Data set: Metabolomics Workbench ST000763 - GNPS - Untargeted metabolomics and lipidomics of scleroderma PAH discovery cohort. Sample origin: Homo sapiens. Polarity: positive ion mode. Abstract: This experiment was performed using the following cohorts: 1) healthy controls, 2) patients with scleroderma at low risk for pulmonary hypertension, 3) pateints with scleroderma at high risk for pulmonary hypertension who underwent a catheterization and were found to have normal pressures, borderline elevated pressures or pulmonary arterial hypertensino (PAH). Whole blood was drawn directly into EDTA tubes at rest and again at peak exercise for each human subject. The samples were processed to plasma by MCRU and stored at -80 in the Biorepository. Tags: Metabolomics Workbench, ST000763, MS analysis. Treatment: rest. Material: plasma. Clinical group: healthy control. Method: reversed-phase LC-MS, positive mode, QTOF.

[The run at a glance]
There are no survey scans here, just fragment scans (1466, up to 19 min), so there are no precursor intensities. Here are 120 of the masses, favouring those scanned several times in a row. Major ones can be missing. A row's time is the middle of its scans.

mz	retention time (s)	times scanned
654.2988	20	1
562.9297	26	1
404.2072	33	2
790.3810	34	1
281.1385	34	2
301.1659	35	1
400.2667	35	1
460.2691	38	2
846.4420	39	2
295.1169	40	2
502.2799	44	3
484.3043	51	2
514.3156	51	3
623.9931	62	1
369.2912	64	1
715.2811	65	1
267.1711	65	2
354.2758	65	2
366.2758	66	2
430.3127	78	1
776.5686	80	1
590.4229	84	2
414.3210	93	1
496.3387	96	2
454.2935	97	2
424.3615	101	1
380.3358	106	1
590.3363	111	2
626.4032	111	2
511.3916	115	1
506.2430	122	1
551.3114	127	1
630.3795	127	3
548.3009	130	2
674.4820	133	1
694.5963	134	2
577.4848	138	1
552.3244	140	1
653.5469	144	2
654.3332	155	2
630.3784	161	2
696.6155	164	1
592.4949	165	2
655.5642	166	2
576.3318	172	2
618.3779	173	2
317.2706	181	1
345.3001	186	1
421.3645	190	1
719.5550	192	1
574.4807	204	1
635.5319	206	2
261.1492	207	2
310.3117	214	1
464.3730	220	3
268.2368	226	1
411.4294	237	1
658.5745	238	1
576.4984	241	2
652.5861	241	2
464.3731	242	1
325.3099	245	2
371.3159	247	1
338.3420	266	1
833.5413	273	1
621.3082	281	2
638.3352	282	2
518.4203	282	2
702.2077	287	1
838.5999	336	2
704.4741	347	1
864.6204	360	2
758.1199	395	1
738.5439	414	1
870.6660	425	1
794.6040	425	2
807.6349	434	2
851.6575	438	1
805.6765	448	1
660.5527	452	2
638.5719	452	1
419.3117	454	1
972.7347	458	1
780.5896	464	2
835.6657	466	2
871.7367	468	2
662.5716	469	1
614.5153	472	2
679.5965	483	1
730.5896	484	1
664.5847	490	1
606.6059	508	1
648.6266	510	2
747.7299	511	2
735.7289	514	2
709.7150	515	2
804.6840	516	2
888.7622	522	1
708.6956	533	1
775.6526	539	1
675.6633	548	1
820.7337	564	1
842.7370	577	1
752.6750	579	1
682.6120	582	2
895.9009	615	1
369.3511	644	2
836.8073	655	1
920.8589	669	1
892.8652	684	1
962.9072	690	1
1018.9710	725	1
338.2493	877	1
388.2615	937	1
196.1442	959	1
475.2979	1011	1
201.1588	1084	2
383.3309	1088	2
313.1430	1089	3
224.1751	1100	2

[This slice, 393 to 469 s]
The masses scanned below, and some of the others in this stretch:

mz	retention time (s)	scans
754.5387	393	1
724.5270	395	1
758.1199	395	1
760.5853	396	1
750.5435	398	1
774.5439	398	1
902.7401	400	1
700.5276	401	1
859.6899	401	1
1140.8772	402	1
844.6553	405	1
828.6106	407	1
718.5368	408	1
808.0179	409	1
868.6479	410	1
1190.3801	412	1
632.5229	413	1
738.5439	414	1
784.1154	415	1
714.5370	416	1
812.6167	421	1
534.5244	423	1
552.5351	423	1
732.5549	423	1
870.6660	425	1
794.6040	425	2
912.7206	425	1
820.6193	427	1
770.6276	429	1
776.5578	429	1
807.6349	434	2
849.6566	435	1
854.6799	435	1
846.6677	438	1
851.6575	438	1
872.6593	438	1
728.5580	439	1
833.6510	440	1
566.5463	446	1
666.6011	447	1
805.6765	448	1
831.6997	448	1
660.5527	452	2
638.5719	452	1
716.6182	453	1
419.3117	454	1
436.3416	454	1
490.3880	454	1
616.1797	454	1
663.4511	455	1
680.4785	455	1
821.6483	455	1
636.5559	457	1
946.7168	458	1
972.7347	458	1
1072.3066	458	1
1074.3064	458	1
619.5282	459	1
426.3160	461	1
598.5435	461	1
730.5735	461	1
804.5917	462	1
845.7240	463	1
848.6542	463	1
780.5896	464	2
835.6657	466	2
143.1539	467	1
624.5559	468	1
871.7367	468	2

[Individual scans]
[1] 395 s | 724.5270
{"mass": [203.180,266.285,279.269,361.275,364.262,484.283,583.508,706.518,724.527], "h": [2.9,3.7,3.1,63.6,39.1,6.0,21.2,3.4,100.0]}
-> Tentatively the lipid PE O-36:5 (C41H74NO7P, [M+H]+).
Fragment ions:
724.527: C41H75NO7P+ (precursor)
706.518: C41H73NO6P+
583.508: C39H67O3+
484.283: C25H43NO6P+
361.275: C23H37O3+
279.269: C19H35O+
266.285: C18H36N+
203.180: C15H23+

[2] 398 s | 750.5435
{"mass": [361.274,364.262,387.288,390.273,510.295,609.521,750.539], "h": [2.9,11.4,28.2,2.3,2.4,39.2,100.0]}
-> Composition C43H77NO7P+; not identified further. Likely class: Glycerophospholipids.
Fragment ions:
750.539: C43H77NO7P+ (precursor)
387.288: C25H39O3+
361.274: C23H37O3+

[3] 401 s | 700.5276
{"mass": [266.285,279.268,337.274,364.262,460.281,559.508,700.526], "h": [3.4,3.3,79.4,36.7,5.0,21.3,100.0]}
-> Tentatively the lipid PE O-34:3 (C39H74NO7P, [M+H]+).
Fragment ions:
700.526: C39H75NO7P+ (precursor)
559.508: C37H67O3+
460.281: C23H43NO6P+
364.262: C18H39NO4P+
337.274: C21H37O3+
279.268: C19H35O+
266.285: C18H36N+

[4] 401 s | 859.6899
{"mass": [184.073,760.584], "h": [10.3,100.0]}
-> C48H96N2O8P+; most likely C48H92NO8P as [M+NH4]+. No structure assigned.
Fragment ions:
760.584: C42H83NO8P+
184.073: C5H15NO4P+

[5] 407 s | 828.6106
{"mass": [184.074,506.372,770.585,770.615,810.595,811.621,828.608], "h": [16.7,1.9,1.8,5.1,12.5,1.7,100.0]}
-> C46H87NO9P+; most likely C46H86NO9P as [M+H]+. No structure assigned.

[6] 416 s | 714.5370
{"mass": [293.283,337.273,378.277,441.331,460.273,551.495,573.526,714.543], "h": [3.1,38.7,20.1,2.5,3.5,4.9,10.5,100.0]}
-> Tentative composition C40H77NO7P+.
Fragment ions:
714.543: C40H77NO7P+ (precursor)
573.526: C38H69O3+
337.273: C21H37O3+
293.283: C20H37O+

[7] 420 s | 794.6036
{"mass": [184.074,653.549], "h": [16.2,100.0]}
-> Tentatively the lipid PC O-38:5 (C46H84NO7P, [M+H]+).
Fragment ions:
184.074: C5H15NO4P+

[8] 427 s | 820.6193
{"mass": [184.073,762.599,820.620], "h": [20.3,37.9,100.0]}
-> Tentative composition C48H87NO7P+. This scan alone may not settle the call.

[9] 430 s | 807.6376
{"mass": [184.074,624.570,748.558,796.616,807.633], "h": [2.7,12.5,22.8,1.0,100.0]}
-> Composition C45H89N2NaO6P+; not identified further.

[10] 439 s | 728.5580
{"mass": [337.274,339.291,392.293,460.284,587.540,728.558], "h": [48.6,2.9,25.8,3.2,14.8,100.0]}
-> Tentatively the lipid PE O-36:3 (C41H78NO7P, [M+H]+).
Fragment ions:
728.558: C41H79NO7P+ (precursor)
587.540: C39H71O3+
460.284: C23H43NO6P+
392.293: C20H43NO4P+
339.291: C21H39O3+
337.274: C21H37O3+

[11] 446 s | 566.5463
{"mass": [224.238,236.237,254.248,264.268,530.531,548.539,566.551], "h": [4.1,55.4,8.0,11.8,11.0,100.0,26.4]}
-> Tentatively the lipid Cer 36:1;O2 (C36H71NO3, [M+H]+).
Fragment ions:
566.551: C36H72NO3+ (precursor)
548.539: C36H70NO2+
530.531: C36H68NO+
264.268: C18H34N+
254.248: C16H32NO+
236.237: C16H30N+
224.238: C15H30N+

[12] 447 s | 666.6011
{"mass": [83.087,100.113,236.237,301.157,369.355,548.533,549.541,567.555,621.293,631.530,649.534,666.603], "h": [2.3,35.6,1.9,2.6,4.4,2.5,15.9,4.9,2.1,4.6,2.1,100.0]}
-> Tentative composition C41H80NO5+. This scan alone may not settle the call.

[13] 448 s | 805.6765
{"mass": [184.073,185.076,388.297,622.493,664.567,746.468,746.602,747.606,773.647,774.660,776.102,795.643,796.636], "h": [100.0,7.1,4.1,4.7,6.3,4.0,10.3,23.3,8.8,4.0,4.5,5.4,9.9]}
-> Tentative composition C45H94N2O7P+.
Fragment ions:
747.606: C41H84N2O7P+
746.602: C42H85NO7P+
664.567: C37H79NO6P+
388.297: C21H43NO3P+
184.073: C5H15NO4P+

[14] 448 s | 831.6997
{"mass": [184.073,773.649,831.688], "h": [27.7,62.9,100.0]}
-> Tentative composition C47H96N2O7P+. This scan alone may not settle the call.

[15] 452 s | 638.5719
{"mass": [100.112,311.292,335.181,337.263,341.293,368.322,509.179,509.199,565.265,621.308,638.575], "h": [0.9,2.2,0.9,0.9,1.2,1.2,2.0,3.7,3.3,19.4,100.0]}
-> Composition C39H76NO5+; not identified further. This scan alone may not settle the call.

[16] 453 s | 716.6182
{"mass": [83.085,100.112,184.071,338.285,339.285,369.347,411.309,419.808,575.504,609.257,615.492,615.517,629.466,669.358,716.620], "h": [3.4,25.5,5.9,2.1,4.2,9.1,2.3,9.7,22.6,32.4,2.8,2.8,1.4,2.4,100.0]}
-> Fragments with one fitting formula: 100.112 C6H14N+, 83.085 C6H11+. Formula: undetermined. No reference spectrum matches.

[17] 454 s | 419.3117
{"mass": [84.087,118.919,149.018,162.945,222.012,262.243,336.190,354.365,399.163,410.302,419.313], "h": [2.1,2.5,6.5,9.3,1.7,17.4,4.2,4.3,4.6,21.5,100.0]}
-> Tentative composition C24H44NaO4+. This scan alone may not settle the call.

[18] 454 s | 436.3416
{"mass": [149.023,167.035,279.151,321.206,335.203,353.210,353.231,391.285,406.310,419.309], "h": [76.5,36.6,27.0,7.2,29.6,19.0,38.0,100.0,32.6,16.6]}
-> [M+NH4]+ of C26H42O4; a weak lead is Diisononyl phthalate, CC(C)CCCCCCOC(=O)c1ccccc1C(=O)OCCCCCCC(C)C or something close to it.
Fragment ions:
406.310: C25H42O4+•
391.285: C24H39O4+
321.206: C19H29O4+
149.023: C8H5O3+
Chance of each structure for C26H42O4 [M+NH4]+:
Diisononyl phthalate, CC(C)CCCCCCOC(=O)c1ccccc1C(=O)OCCCCCCC(C)C (0.46)
Dinonyl phthalate, CCCCCCCCCOC(=O)c1ccccc1C(=O)OCCCCCCCCC (0.05)
Octyl decyl phthalate, CCCCCCCCCCOC(=O)c1ccccc1C(=O)OCCCCCCCC (0.05)
2-octadecoxycarbonylbenzoic acid, CCCCCCCCCCCCCCCCCCOC(=O)c1ccccc1C(=O)O (0.03)
not listed (0.41)

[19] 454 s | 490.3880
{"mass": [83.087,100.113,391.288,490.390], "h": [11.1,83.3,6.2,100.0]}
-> C30H52NO4+; most likely C30H51NO4 as [M+H]+. No structure assigned.
Fragment ions:
490.390: C30H52NO4+ (precursor)
100.113: C6H14N+

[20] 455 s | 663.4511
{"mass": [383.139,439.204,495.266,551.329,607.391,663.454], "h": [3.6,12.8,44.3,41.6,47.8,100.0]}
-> [M+H]+, C42H63O4P, CC(C)(C)c1ccc(OP(=O)(Oc2ccc(C(C)(C)C)cc2C(C)(C)C)Oc2ccc(C(C)(C)C)cc2C(C)(C)C)c(C(C)(C)C)c1, Tris(2,4-di-tert-butylphenyl)phosphate [level 2] A positional isomer or stereoisomer could give the same spectrum.
Fragment ions:
663.454: C42H64O4P+ (precursor)
607.391: C38H56O4P+
551.329: C34H48O4P+
495.266: C30H40O4P+
439.204: C26H32O4P+
383.139: C22H24O4P+

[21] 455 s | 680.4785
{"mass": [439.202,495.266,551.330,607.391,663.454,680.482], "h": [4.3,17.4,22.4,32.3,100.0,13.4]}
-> Appears at about the same time as scan 20, and together they fit one molecule, C42H63O4P, as [M+H]+ there and [M+NH4]+ here. Likely Tris(2,4-di-tert-butylphenyl)phosphate, CC(C)(C)c1ccc(OP(=O)(Oc2ccc(C(C)(C)C)cc2C(C)(C)C)Oc2ccc(C(C)(C)C)cc2C(C)(C)C)c(C(C)(C)C)c1 (C42H63O4P, [M+NH4]+).
Fragment ions:
680.482: C42H67NO4P+ (precursor)
663.454: C42H64O4P+
607.391: C38H56O4P+
551.330: C34H48O4P+
495.266: C30H40O4P+
439.202: C26H32O4P+
Chance of each structure for C42H63O4P [M+NH4]+:
Tris(2,4-di-tert-butylphenyl)phosphate, CC(C)(C)c1ccc(OP(=O)(Oc2ccc(C(C)(C)C)cc2C(C)(C)C)Oc2ccc(C(C)(C)C)cc2C(C)(C)C)c(C(C)(C)C)c1 (0.73)
tris(3,5-ditert-butylphenyl) phosphate, CC(C)(C)c1cc(OP(=O)(Oc2cc(C(C)(C)C)cc(C(C)(C)C)c2)Oc2cc(C(C)(C)C)cc(C(C)(C)C)c2)cc(C(C)(C)C)c1 (0.04)
not listed (0.23)

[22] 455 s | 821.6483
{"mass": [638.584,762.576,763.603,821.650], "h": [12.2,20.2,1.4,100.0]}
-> Probably SM 41:2;O2, C46H91N2O6P, as [M+Na]+.
Fragment ions:
821.650: C46H91N2NaO6P+ (precursor)
763.603: C44H85NaO6P+
762.576: C43H82NNaO6P+

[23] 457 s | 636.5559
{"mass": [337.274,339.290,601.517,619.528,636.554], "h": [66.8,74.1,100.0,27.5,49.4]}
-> Fragments are those of a diacylglycerol. Mass fits DG 18:1_18:2, C39H70O5, as [M+NH4]+. Double-bond positions are not determined.
Fragment ions:
636.554: C39H74NO5+ (precursor)
619.528: C39H71O5+
601.517: C39H69O4+
339.290: C21H39O3+
337.274: C21H37O3+

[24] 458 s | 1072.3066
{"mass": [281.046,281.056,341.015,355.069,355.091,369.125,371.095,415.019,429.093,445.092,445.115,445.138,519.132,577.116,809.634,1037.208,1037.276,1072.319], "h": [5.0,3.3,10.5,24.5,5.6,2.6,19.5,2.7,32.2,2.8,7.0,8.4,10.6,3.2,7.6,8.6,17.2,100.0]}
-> Likely siloxane background ion. This scan alone may not settle the call.

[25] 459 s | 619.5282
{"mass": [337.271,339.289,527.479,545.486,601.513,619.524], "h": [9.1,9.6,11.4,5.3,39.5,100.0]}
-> Elutes with scan 23, and the two masses fit one molecule, C39H70O5, as [M+NH4]+ there and [M+H]+ here. From this scan alone: Tentative formulas, best first: C34H71N2O7+ 0.09. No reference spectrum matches.

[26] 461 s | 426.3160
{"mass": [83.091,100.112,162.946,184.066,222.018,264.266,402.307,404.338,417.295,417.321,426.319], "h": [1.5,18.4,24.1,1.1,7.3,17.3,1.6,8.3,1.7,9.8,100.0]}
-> Losses from the precursor: C6H10O5 to 264.266. Fragments with one fitting formula: 100.112 C6H14N+. Formula: undetermined. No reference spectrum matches.

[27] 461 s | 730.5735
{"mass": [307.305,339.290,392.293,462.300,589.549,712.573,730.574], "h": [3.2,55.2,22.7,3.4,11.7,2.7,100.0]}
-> Tentatively the lipid PE O-36:2 (C41H80NO7P, [M+H]+).
Fragment ions:
730.574: C41H81NO7P+ (precursor)
462.300: C23H45NO6P+
339.290: C21H39O3+

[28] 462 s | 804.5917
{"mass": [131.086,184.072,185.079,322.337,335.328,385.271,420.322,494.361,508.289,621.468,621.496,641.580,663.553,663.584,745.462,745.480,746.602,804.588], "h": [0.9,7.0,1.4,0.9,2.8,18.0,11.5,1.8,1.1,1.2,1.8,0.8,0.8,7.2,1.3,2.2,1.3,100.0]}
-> Tentative composition C47H83NO7P+. This scan alone may not settle the call.
Fragment ions:
804.588: C47H83NO7P+ (precursor)
663.584: C42H80O3P+
621.468: C37H66O5P+
420.322: C22H47NO4P+
385.271: C18H42O6P+
131.086: C10H11+

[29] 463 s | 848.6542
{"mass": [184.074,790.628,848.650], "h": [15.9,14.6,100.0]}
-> Tentative composition C50H91NO7P+.
Fragment ions:
848.650: C50H91NO7P+ (precursor)
790.628: C48H87O6P+•
184.074: C5H15NO4P+

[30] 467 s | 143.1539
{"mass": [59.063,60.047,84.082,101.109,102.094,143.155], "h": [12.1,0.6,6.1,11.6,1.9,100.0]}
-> Tentative composition C8H19N2+. This scan alone may not settle the call.

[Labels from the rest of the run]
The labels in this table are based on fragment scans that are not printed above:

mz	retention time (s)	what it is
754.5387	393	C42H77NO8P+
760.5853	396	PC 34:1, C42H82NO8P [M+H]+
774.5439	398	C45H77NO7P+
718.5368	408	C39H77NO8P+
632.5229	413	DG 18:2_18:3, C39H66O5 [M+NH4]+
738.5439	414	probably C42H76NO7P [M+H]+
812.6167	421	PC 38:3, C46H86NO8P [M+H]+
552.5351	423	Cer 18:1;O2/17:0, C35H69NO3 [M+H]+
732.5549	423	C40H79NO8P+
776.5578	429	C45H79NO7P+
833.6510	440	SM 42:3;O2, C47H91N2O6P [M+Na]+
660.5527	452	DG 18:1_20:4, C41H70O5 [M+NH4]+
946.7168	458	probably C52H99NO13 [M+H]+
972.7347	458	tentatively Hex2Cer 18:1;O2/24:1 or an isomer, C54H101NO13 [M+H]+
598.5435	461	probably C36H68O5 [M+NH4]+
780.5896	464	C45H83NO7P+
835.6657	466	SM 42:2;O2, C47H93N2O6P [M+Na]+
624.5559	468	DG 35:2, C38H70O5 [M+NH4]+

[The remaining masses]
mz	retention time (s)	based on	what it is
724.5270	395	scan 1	tentatively PE O-36:5, C41H74NO7P [M+H]+
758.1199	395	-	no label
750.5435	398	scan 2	C43H77NO7P+
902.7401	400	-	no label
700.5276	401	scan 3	tentatively PE O-34:3, C39H74NO7P [M+H]+
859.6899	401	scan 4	probably C48H92NO8P [M+NH4]+
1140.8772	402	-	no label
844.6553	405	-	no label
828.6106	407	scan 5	probably C46H86NO9P [M+H]+
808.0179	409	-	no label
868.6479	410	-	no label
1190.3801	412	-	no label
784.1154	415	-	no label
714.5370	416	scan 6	tentatively C40H77NO7P+
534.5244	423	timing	probably [M+H-H2O]+ of the molecule that gives 552.5351 (Cer 18:1;O2/17:0)
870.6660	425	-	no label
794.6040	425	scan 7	tentatively PC O-38:5, C46H84NO7P [M+H]+
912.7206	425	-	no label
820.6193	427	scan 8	tentatively C48H87NO7P+
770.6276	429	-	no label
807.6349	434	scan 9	probably C45H89N2NaO6P+
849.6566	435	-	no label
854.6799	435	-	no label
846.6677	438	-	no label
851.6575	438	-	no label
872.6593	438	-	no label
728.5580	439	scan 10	tentatively PE O-36:3, C41H78NO7P [M+H]+
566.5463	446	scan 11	tentatively Cer 36:1;O2, C36H71NO3 [M+H]+
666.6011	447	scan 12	tentatively C41H80NO5+
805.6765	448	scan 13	tentatively C45H94N2O7P+
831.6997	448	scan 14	tentatively C47H96N2O7P+
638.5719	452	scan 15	probably C39H76NO5+
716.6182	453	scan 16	no label
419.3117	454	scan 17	tentatively C24H44NaO4+
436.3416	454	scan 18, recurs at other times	tentatively Diisononyl phthalate or an isomer, C26H42O4 [M+NH4]+, usually a lab contaminant (perhaps background, or a peak's tail)
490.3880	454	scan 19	probably C30H51NO4 [M+H]+
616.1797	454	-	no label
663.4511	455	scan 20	putatively Tris(2,4-di-tert-butylphenyl)phosphate, C42H63O4P [M+H]+, usually a lab contaminant
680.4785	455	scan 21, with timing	probably [M+NH4]+ of the molecule that gives 663.4511 (putatively Tris(2,4-di-tert-butylphenyl)phosphate), usually a lab contaminant
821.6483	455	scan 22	likely SM 41:2;O2, C46H91N2O6P [M+Na]+
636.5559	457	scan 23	DG 18:1_18:2, C39H70O5 [M+NH4]+
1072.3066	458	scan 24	probably a siloxane background ion
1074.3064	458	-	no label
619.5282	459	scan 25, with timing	probably [M+H]+ of the molecule that gives 636.5559 (DG 18:1_18:2)
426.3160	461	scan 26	no label
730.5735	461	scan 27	tentatively PE O-36:2, C41H80NO7P [M+H]+
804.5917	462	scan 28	tentatively C47H83NO7P+
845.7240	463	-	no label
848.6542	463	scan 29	tentatively C50H91NO7P+
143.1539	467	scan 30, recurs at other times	tentatively C8H19N2+ (perhaps background, or a peak's tail)
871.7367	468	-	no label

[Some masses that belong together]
- At 423 s, 2 masses probably come from one molecule, Cer 18:1;O2/17:0 (C35H69NO3): 552.5351 [M+H]+ and 534.5244 [M+H-H2O]+.
- At 455 s, 2 masses probably come from one molecule, putatively Tris(2,4-di-tert-butylphenyl)phosphate (C42H63O4P), usually a lab contaminant: 663.4511 [M+H]+ and 680.4785 [M+NH4]+.
- At 457 s, 2 masses probably come from one molecule, DG 18:1_18:2 (C39H70O5): 636.5559 [M+NH4]+ and 619.5282 [M+H]+.